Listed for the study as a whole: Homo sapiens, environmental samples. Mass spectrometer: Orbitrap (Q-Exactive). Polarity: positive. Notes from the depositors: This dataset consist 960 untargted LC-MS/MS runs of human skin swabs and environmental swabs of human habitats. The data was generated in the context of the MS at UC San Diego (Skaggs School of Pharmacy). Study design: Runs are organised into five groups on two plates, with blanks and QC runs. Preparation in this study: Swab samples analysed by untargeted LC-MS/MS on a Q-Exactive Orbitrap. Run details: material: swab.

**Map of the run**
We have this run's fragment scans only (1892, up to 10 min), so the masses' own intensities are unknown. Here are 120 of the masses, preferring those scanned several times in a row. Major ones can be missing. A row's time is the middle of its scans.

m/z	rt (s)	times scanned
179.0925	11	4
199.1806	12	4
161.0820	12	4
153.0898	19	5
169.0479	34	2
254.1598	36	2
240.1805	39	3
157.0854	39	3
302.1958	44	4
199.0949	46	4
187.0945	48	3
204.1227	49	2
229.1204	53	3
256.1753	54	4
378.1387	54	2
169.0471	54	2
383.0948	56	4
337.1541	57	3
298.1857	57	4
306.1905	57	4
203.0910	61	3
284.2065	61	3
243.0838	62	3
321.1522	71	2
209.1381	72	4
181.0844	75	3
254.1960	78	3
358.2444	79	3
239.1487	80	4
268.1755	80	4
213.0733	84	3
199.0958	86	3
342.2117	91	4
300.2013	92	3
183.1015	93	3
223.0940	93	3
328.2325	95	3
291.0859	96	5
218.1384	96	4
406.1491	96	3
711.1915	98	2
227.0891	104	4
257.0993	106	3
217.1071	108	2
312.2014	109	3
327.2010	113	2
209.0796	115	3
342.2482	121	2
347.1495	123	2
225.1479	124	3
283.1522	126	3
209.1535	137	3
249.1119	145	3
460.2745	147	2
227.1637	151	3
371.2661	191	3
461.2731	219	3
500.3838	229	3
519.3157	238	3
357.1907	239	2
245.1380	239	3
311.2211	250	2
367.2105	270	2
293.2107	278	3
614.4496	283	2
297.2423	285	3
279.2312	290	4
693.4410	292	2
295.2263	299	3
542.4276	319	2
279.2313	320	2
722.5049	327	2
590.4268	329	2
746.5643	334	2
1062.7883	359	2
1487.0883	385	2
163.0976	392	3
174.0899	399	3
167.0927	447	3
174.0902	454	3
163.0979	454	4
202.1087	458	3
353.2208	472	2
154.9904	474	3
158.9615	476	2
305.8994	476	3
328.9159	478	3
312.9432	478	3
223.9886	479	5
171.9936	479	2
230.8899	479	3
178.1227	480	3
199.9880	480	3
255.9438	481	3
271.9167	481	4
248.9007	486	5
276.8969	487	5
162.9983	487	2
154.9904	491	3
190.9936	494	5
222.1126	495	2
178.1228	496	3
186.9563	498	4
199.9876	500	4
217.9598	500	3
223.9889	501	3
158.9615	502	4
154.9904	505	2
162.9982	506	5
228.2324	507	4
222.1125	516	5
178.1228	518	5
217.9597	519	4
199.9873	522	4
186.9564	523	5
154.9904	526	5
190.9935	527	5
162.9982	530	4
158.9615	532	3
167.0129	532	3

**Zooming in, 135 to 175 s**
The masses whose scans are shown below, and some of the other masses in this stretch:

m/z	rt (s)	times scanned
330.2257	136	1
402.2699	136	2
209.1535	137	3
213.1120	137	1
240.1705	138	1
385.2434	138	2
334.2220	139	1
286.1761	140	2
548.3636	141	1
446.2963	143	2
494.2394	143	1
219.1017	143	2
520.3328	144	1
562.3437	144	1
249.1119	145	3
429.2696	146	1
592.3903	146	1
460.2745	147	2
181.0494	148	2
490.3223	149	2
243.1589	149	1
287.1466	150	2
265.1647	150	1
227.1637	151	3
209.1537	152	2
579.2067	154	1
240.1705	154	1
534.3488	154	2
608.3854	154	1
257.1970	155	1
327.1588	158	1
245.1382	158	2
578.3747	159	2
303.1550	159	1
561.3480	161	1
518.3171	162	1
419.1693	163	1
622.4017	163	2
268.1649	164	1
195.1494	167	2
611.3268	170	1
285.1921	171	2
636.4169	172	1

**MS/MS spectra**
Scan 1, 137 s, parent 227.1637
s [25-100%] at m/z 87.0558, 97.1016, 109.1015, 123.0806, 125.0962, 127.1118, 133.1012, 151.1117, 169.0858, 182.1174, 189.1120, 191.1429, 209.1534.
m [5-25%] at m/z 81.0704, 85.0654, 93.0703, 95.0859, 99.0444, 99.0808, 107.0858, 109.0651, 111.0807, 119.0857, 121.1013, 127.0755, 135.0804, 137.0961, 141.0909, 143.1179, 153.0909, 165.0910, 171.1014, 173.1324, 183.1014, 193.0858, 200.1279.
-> Likely formula C13H22O3 ([M+H]+, ion C13H23O3+). Confidence 0.92.
Peak formulas, by exact mass:
209.1534: C13H21O2+
191.1429: C13H19O+
183.1014: C10H15O3+
173.1324: C13H17+
171.1014: C9H15O3+
169.0858: C9H13O3+
165.0910: C10H13O2+
153.0909: C9H13O2+
151.1117: C10H15O+
141.0909: C8H13O2+
137.0961: C9H13O+
127.1118: C8H15O+
127.0755: C7H11O2+
125.0962: C8H13O+
123.0806: C8H11O+
121.1013: C9H13+
119.0857: C9H11+
111.0807: C7H11O+
109.1015: C8H13+
109.0651: C7H9O+
107.0858: C8H11+
99.0808: C6H11O+
99.0444: C5H7O2+
97.1016: C7H13+
95.0859: C7H11+
93.0703: C7H9+
85.0654: C5H9O+
81.0704: C6H9+

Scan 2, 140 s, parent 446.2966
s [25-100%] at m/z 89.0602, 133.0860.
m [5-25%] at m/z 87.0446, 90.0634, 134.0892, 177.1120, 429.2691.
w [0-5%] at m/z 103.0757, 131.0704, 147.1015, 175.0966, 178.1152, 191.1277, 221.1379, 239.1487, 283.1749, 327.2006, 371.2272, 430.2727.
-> Likely formula C19H40O10 ([M+NH4]+, ion C19H44NO10+). Confidence 0.99.
Chance of each structure for C19H40O10 [M+NH4]+:
CC(O)COCCOCCOCCOCCOCCOCCOCCOCCO 27%
CC(CO)OCCOCCOCCOCCOCCOCCOCCOCCO (in silico) 9%
nonaethylene glycol monomethyl ether, COCCOCCOCCOCCOCCOCCOCCOCCOCCO 7%
OCCCOCCOCCOCCOCCOCCOCCOCCOCCO (in silico) 4%
other 53%
Peak formulas, by exact mass:
429.2691: C19H41O10+
283.1749: C12H27O7+
147.1015: C7H15O3+
103.0757: C5H11O2+
89.0602: C4H9O2+
87.0446: C4H7O2+

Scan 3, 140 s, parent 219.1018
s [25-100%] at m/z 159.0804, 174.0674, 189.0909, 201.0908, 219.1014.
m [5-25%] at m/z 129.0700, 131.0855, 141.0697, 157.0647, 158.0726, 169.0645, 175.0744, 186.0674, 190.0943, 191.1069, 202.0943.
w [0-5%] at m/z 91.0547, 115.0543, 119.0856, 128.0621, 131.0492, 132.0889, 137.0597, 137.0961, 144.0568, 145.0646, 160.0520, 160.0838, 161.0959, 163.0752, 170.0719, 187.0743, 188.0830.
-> Composition C13H15O3+; not identified further. Possibly formed in the source. Confidence 1.00.
Peak formulas, by exact mass:
219.1014: C13H15O3+ (precursor)
201.0908: C13H13O2+
191.1069: C12H15O2+
189.0909: C12H13O2+
186.0674: C12H10O2+•
174.0674: C11H10O2+•
169.0645: C12H9O+
159.0804: C11H11O+
157.0647: C11H9O+
141.0697: C11H9+
131.0855: C10H11+
129.0700: C10H9+

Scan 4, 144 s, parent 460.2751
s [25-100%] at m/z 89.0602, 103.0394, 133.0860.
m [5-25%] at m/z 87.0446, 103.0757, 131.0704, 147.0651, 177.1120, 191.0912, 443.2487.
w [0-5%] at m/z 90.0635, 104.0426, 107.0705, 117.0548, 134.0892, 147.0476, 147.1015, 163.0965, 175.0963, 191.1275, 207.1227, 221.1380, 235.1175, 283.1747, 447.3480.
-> Likely formula C19H38O11 ([M+NH4]+, ion C19H42NO11+). Confidence 0.94.
Chance of each structure for C19H38O11 [M+NH4]+:
O=C(O)CCOCCOCCOCCOCCOCCOCCOCCOCCO 11%
COC(=O)COCCOCCOCCOCCOCCOCCOCCOCCO 9%
other 80%
Peak formulas, by exact mass:
443.2487: C19H39O11+
235.1175: C10H19O6+
191.0912: C8H15O5+
147.0651: C6H11O4+
131.0704: C6H11O3+
117.0548: C5H9O3+
103.0757: C5H11O2+
103.0394: C4H7O3+
89.0602: C4H9O2+
87.0446: C4H7O2+

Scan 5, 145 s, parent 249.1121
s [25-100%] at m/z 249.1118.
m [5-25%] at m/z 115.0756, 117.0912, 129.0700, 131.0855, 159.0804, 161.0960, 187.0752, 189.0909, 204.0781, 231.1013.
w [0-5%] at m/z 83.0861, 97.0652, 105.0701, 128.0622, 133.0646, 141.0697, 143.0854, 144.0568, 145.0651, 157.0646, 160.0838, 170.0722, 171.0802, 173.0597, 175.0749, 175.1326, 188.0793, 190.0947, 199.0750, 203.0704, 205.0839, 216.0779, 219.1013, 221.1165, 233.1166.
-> Composition C14H17O4+; not identified further. Confidence 1.00.
Peak formulas, by exact mass:
249.1118: C14H17O4+ (precursor)
231.1013: C14H15O3+
221.1165: C13H17O3+
219.1013: C13H15O3+
216.0779: C13H12O3+•
204.0781: C12H12O3+•
203.0704: C12H11O3+
199.0750: C13H11O2+
189.0909: C12H13O2+
187.0752: C12H11O2+
175.0749: C11H11O2+
173.0597: C11H9O2+
171.0802: C12H11O+
170.0722: C12H10O+•
161.0960: C11H13O+
159.0804: C11H11O+
157.0646: C11H9O+
145.0651: C10H9O+
144.0568: C10H8O+•
143.0854: C11H11+
141.0697: C11H9+
133.0646: C9H9O+
131.0855: C10H11+
129.0700: C10H9+
117.0912: C6H13O2+
115.0756: C6H11O2+
105.0701: C8H9+
97.0652: C6H9O+
83.0861: C6H11+

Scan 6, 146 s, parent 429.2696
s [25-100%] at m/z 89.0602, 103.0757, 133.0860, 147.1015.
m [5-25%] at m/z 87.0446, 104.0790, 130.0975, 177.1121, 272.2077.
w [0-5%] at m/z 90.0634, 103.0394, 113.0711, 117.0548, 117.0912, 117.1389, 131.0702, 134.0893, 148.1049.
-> Elutes with scan 2, and the two masses fit one molecule, C19H40O10, as [M+NH4]+ there and [M+H]+ here. Likely nonaethylene glycol monomethyl ether, COCCOCCOCCOCCOCCOCCOCCOCCOCCO (C19H40O10, [M+H]+). Confidence 0.76. Likely class: Organooxygen compounds.
Chance of each structure for C19H40O10 [M+H]+:
nonaethylene glycol monomethyl ether, COCCOCCOCCOCCOCCOCCOCCOCCOCCO 76%
other 24%
Peak formulas, by exact mass:
147.1015: C7H15O3+
117.0548: C5H9O3+
103.0757: C5H11O2+
103.0394: C4H7O3+
89.0602: C4H9O2+
87.0446: C4H7O2+

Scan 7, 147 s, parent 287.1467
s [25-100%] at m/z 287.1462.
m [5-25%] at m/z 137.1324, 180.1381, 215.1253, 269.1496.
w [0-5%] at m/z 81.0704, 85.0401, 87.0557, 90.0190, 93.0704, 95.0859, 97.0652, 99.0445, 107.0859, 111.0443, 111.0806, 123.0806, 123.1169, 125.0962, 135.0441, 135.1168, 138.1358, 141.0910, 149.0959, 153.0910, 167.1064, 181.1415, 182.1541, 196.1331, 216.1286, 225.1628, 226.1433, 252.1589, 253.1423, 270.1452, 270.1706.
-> Likely formula C12H24O6 ([M+Na]+, ion C12H24NaO6+). Confidence 0.94.
Peak formulas, by exact mass:
287.1462: C12H24NaO6+ (precursor)
215.1253: C9H20NaO4+
167.1064: C10H15O2+
149.0959: C10H13O+
141.0910: C8H13O2+
137.1324: C10H17+
135.1168: C10H15+
135.0441: C8H7O2+
125.0962: C8H13O+
123.1169: C9H15+
123.0806: C8H11O+
111.0806: C7H11O+
111.0443: C6H7O2+
107.0859: C8H11+
99.0445: C5H7O2+
97.0652: C6H9O+
95.0859: C7H11+
93.0704: C7H9+
81.0704: C6H9+

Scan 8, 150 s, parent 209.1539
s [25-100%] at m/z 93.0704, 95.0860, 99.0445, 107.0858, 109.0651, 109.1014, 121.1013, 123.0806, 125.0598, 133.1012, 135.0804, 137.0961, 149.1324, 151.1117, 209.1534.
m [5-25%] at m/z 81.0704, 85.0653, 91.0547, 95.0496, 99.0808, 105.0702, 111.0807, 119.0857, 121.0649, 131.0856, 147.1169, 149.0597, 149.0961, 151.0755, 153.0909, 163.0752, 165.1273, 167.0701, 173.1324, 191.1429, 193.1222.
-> This mass peaks at the same time as that of scan 1, and the two masses fit one molecule, C13H22O3, as [M+H]+ there and [M+H-H2O]+ here. That would make the ion C13H21O2+.
Peak formulas, by exact mass:
209.1534: C13H21O2+ (precursor)
193.1222: C12H17O2+
191.1429: C13H19O+
173.1324: C13H17+
165.1273: C11H17O+
153.0909: C9H13O2+
151.1117: C10H15O+
151.0755: C9H11O2+
149.1324: C11H17+
149.0961: C10H13O+
147.1169: C11H15+
137.0961: C9H13O+
135.0804: C9H11O+
131.0856: C10H11+
125.0598: C7H9O2+
123.0806: C8H11O+
121.1013: C9H13+
121.0649: C8H9O+
119.0857: C9H11+
111.0807: C7H11O+
109.1014: C8H13+
109.0651: C7H9O+
107.0858: C8H11+
105.0702: C8H9+
99.0808: C6H11O+
99.0445: C5H7O2+
95.0860: C7H11+
95.0496: C6H7O+
93.0704: C7H9+
91.0547: C7H7+
85.0653: C5H9O+
81.0704: C6H9+

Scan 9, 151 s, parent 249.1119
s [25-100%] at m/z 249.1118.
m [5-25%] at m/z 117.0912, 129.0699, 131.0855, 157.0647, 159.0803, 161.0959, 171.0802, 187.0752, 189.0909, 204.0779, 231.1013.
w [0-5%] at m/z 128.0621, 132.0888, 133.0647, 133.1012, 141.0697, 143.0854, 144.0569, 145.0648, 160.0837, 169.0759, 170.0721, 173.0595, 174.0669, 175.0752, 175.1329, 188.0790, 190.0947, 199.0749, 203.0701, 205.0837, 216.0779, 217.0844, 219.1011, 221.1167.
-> Composition C14H17O4+; not identified further. Confidence 1.00.
Peak formulas, by exact mass:
249.1118: C14H17O4+ (precursor)
231.1013: C14H15O3+
221.1167: C13H17O3+
219.1011: C13H15O3+
216.0779: C13H12O3+•
204.0779: C12H12O3+•
203.0701: C12H11O3+
199.0749: C13H11O2+
189.0909: C12H13O2+
187.0752: C12H11O2+
175.0752: C11H11O2+
173.0595: C11H9O2+
171.0802: C12H11O+
170.0721: C12H10O+•
161.0959: C11H13O+
159.0803: C11H11O+
157.0647: C11H9O+
145.0648: C10H9O+
143.0854: C11H11+
141.0697: C11H9+
133.0647: C9H9O+
131.0855: C10H11+
129.0699: C10H9+
117.0912: C6H13O2+

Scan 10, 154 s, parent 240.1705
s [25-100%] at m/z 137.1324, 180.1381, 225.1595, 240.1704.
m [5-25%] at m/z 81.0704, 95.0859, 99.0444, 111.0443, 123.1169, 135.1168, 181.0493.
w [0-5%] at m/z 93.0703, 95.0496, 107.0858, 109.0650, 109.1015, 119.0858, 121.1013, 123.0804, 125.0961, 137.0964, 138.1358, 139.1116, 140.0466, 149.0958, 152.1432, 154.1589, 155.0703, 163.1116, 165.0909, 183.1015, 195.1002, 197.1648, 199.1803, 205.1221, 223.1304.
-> Best ion formula, uncertain: C12H22N3O2+. Another ion of the same compound would help confirm this. Confidence 0.83.
Peak formulas, by exact mass:
240.1704: C12H22N3O2+ (precursor)
197.1648: C11H21N2O+
180.1381: C11H18NO+
152.1432: C10H18N+
137.1324: C10H17+
135.1168: C10H15+
123.1169: C9H15+
111.0443: C6H7O2+
99.0444: C5H7O2+
95.0859: C7H11+
95.0496: C6H7O+
81.0704: C6H9+

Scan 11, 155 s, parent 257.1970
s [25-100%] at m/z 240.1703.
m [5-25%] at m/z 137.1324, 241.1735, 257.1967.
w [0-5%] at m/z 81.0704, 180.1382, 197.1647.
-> [M+H]+ of C12H24N4O2; best candidate, uncertain: [3-[(carbamoylamino)methyl]-3,5,5-trimethylcyclohexyl]urea, CC1(C)CC(NC(N)=O)CC(C)(CNC(N)=O)C1. Confidence 0.68.
Chance of each structure for C12H24N4O2 [M+H]+:
[3-[(carbamoylamino)methyl]-3,5,5-trimethylcyclohexyl]urea, CC1(C)CC(NC(N)=O)CC(C)(CNC(N)=O)C1 68%
other 32%
Peak formulas, by exact mass:
257.1967: C12H25N4O2+ (precursor)
240.1703: C12H22N3O2+
137.1324: C10H17+

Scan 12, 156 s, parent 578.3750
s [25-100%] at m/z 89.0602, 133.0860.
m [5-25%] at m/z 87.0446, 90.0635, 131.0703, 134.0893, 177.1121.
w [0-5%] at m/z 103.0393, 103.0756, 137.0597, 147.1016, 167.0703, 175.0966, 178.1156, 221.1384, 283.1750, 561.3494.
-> Likely formula C25H52O13 ([M+NH4]+, ion C25H56NO13+). Confidence 1.00.
Peak formulas, by exact mass:
131.0703: C6H11O3+
89.0602: C4H9O2+
87.0446: C4H7O2+

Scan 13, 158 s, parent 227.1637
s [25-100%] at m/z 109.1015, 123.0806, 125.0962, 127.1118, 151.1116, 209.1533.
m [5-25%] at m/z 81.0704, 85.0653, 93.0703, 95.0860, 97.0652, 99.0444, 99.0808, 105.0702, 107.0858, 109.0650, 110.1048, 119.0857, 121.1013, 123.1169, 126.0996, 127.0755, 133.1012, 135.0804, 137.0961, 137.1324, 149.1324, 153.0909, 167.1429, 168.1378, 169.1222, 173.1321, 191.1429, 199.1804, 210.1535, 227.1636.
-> Likely formula C13H22O3 ([M+H]+, ion C13H23O3+). Confidence 0.89.
Chance of each structure for C13H22O3 [M+H]+:
6,6-dimethyl-2,5,10-undecanetrione, CC(=O)CCCC(C)(C)C(=O)CCC(C)=O 19%
other 81%
Peak formulas, by exact mass:
227.1636: C13H23O3+ (precursor)
209.1533: C13H21O2+
191.1429: C13H19O+
173.1321: C13H17+
169.1222: C10H17O2+
167.1429: C11H19O+
153.0909: C9H13O2+
151.1116: C10H15O+
149.1324: C11H17+
137.1324: C10H17+
137.0961: C9H13O+
127.1118: C8H15O+
127.0755: C7H11O2+
125.0962: C8H13O+
123.1169: C9H15+
123.0806: C8H11O+
121.1013: C9H13+
119.0857: C9H11+
109.1015: C8H13+
109.0650: C7H9O+
107.0858: C8H11+
105.0702: C8H9+
99.0808: C6H11O+
99.0444: C5H7O2+
97.0652: C6H9O+
95.0860: C7H11+
93.0703: C7H9+
85.0653: C5H9O+
81.0704: C6H9+

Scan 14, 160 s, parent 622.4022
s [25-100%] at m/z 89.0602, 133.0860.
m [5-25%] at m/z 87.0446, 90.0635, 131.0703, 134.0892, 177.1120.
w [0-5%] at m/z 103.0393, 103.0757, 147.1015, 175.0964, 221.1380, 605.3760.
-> Likely formula C27H56O14 ([M+NH4]+, ion C27H60NO14+). Confidence 0.95. Likely class: Organooxygen compounds.
Peak formulas, by exact mass:
131.0703: C6H11O3+
89.0602: C4H9O2+
87.0446: C4H7O2+

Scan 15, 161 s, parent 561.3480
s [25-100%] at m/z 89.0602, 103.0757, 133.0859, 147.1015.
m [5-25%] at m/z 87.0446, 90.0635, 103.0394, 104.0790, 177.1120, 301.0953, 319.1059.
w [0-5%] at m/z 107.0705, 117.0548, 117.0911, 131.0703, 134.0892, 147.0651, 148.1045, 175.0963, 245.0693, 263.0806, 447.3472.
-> Appears at about the same time as scan 12, and the two masses fit one molecule, C25H52O13, as [M+NH4]+ there and [M+H]+ here. [M+H]+ of C25H52O13; best candidate, uncertain: COCCOCCOCCOCCOCCOCCOCCOCCOCCOCCOCCOCCO. Confidence 0.63.
Chance of each structure for C25H52O13 [M+H]+:
COCCOCCOCCOCCOCCOCCOCCOCCOCCOCCOCCOCCO 63%
other 37%
Peak formulas, by exact mass:
147.1015: C7H15O3+
131.0703: C6H11O3+
117.0911: C6H13O2+
103.0757: C5H11O2+
103.0394: C4H7O3+
89.0602: C4H9O2+
87.0446: C4H7O2+

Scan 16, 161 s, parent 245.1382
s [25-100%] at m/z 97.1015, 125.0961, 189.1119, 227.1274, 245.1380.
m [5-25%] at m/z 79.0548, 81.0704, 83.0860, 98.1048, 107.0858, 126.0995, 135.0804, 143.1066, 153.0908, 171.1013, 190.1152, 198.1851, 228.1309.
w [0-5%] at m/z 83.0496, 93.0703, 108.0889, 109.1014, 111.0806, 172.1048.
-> Composition C12H21O5+; not identified further. Confidence 0.99.
Peak formulas, by exact mass:
245.1380: C12H21O5+ (precursor)
227.1274: C12H19O4+
189.1119: C9H17O4+
171.1013: C9H15O3+
153.0908: C9H13O2+
143.1066: C8H15O2+
135.0804: C9H11O+
125.0961: C8H13O+
109.1014: C8H13+
107.0858: C8H11+
97.1015: C7H13+
93.0703: C7H9+
83.0860: C6H11+
81.0704: C6H9+
79.0548: C6H7+

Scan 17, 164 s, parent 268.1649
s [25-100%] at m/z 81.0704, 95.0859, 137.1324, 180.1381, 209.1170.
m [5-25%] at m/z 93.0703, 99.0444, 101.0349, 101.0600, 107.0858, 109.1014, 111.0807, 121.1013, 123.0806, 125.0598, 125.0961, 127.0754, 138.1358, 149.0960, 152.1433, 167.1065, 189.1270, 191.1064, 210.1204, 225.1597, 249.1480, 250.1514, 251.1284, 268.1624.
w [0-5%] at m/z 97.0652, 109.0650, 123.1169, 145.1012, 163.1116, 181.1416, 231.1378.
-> Candidate ion formulas, none certain: C13H22N3O3+, score 0.83. If right, neutral C13H21N3O3, [M+H]+. Assuming C13H22N3O3+: fragments: 225.1597 C12H21N2O2+, 209.1170 C12H17O3+, 191.1064 C12H15O2+, 180.1381 C11H18NO+, 167.1065 C10H15O2+, 163.1116 C11H15O+, 152.1433 C10H18N+, 149.0960 C10H13O+, 145.1012 C11H13+, 137.1324 C10H17+, 127.0754 C7H11O2+, 125.0961 C8H13O+, 125.0598 C7H9O2+, 123.1169 C9H15+, 123.0806 C8H11O+, 121.1013 C9H13+, 111.0807 C7H11O+, 109.1014 C8H13+, 109.0650 C7H9O+, 107.0858 C8H11+, 101.0600 C5H9O2+, 101.0349 C3H5N2O2+, 99.0444 C5H7O2+, 97.0652 C6H9O+, 95.0859 C7H11+, 93.0703 C7H9+, 81.0704 C6H9+. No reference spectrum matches.

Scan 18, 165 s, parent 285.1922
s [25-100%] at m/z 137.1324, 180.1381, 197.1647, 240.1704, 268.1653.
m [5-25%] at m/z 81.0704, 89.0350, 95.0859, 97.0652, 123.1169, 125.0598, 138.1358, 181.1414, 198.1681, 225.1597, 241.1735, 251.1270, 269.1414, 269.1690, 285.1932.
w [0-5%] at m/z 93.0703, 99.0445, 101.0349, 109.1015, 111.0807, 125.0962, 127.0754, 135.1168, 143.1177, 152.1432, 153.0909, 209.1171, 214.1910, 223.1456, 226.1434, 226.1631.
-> C13H25N4O3+ fits the precursor's mass; [M+H]+ of C13H24N4O3. Structure not assigned.
Peak formulas, by exact mass:
285.1932: C13H25N4O3+ (precursor)
268.1653: C13H22N3O3+
240.1704: C12H22N3O2+
225.1597: C12H21N2O2+
197.1647: C11H21N2O+
180.1381: C11H18NO+
137.1324: C10H17+
125.0598: C7H9O2+
123.1169: C9H15+
97.0652: C6H9O+
95.0859: C7H11+
89.0350: C2H5N2O2+
81.0704: C6H9+

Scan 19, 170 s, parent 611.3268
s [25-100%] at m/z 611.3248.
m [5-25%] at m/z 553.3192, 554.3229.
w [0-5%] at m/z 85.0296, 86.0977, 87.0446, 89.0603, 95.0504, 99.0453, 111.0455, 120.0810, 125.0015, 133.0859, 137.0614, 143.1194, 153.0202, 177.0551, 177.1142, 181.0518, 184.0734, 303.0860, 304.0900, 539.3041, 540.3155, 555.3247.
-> Likely formula C26H52O14 ([M+Na]+, ion C26H52NaO14+). Another ion of the same compound would help confirm this. Confidence 0.90.
Peak formulas, by exact mass:
611.3248: C26H52NaO14+ (precursor)
553.3192: C24H50NaO12+
539.3041: C23H48NaO12+
303.0860: C16H15O6+
177.0551: C10H9O3+
89.0603: C4H9O2+
87.0446: C4H7O2+

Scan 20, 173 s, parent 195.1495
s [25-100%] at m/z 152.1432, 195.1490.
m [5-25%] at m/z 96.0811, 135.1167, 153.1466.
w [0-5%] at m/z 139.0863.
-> Composition C11H19N2O+; not identified further. Another ion of the same compound would help confirm this. Confidence 0.91.
Peak formulas, by exact mass:
195.1490: C11H19N2O+ (precursor)
152.1432: C10H18N+
135.1167: C10H15+
96.0811: C6H10N+

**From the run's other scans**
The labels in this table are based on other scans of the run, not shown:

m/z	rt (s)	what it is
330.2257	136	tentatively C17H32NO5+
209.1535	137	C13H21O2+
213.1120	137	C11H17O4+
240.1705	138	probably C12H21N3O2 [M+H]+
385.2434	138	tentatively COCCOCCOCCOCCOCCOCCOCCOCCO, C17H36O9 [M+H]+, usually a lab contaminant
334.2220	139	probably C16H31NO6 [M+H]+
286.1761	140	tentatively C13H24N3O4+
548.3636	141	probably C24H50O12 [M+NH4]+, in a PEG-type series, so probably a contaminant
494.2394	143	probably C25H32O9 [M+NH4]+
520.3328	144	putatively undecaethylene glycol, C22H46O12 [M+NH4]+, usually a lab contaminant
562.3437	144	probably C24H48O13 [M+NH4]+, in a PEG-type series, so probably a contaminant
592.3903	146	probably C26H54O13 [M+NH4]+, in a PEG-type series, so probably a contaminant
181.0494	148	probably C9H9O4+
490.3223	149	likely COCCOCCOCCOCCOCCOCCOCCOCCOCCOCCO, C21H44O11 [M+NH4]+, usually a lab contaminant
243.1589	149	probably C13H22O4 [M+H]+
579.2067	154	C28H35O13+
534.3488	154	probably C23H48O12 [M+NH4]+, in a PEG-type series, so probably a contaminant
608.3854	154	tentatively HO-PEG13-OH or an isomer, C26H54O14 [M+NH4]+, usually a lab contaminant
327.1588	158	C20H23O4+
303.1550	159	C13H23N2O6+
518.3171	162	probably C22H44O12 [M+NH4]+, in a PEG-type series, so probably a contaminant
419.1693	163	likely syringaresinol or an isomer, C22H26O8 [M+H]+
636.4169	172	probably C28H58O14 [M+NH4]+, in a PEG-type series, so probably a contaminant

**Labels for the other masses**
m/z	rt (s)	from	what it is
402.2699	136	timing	probably [M+NH4]+ of the molecule that gives 385.2434 (tentatively COCCOCCOCCOCCOCCOCCOCCOCCO), usually a lab contaminant
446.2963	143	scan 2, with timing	probably [M+NH4]+ of the molecule that gives 429.2696 (likely nonaethylene glycol monomethyl ether), usually a lab contaminant
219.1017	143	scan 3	C13H15O3+
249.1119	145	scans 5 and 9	C14H17O4+
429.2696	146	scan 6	likely nonaethylene glycol monomethyl ether, C19H40O10 [M+H]+, usually a lab contaminant
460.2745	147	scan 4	probably C19H38O11 [M+NH4]+
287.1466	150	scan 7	probably C12H24O6 [M+Na]+
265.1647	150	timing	probably [M+H]+ of the molecule that gives 287.1466 (C12H24O6)
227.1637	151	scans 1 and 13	probably C13H22O3 [M+H]+
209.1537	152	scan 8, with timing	probably [M+H-H2O]+ of the molecule that gives 227.1637 (C13H22O3)
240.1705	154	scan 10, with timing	probably [M+H-NH3]+ of the molecule that gives 257.1970 (C12H24N4O2)
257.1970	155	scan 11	tentatively [3-[(carbamoylamino)methyl]-3,5,5-trimethylcyclohexyl]urea, C12H24N4O2 [M+H]+
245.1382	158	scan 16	C12H21O5+
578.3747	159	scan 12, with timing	probably [M+NH4]+ of the molecule that gives 561.3480 (tentatively COCCOCCOCCOCCOCCOCCOCCOCCOCCOCCOCCOCCO), usually a lab contaminant
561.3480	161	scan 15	tentatively COCCOCCOCCOCCOCCOCCOCCOCCOCCOCCOCCOCCO, C25H52O13 [M+H]+, usually a lab contaminant
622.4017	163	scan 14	probably C27H56O14 [M+NH4]+, in a PEG-type series, so probably a contaminant
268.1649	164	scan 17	unknown
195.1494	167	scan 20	probably C11H19N2O+
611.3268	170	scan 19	probably C26H52O14 [M+Na]+
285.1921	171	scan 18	probably C13H24N4O3 [M+H]+

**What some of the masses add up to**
- At 138 s, 2 masses probably come from one molecule, tentatively COCCOCCOCCOCCOCCOCCOCCOCCO (C17H36O9), usually a lab contaminant: 385.2434 [M+H]+ and 402.2699 [M+NH4]+.
- At 146 s, 2 masses probably come from one molecule, likely nonaethylene glycol monomethyl ether (C19H40O10), usually a lab contaminant: 429.2696 [M+H]+ and 446.2963 [M+NH4]+.
- At 150 s, 2 masses probably come from one molecule, C12H24O6: 287.1466 [M+Na]+ and 265.1647 [M+H]+.
- At 151 s, 2 masses probably come from one molecule, C13H22O3: 227.1637 [M+H]+ and 209.1537 [M+H-H2O]+.
- At 155 s, 2 masses probably come from one molecule, tentatively [3-[(carbamoylamino)methyl]-3,5,5-trimethylcyclohexyl]urea (C12H24N4O2): 257.1970 [M+H]+ and 240.1705 [M+H-NH3]+.
- At 161 s, 2 masses probably come from one molecule, tentatively COCCOCCOCCOCCOCCOCCOCCOCCOCCOCCOCCOCCO (C25H52O13), usually a lab contaminant: 561.3480 [M+H]+ and 578.3747 [M+NH4]+.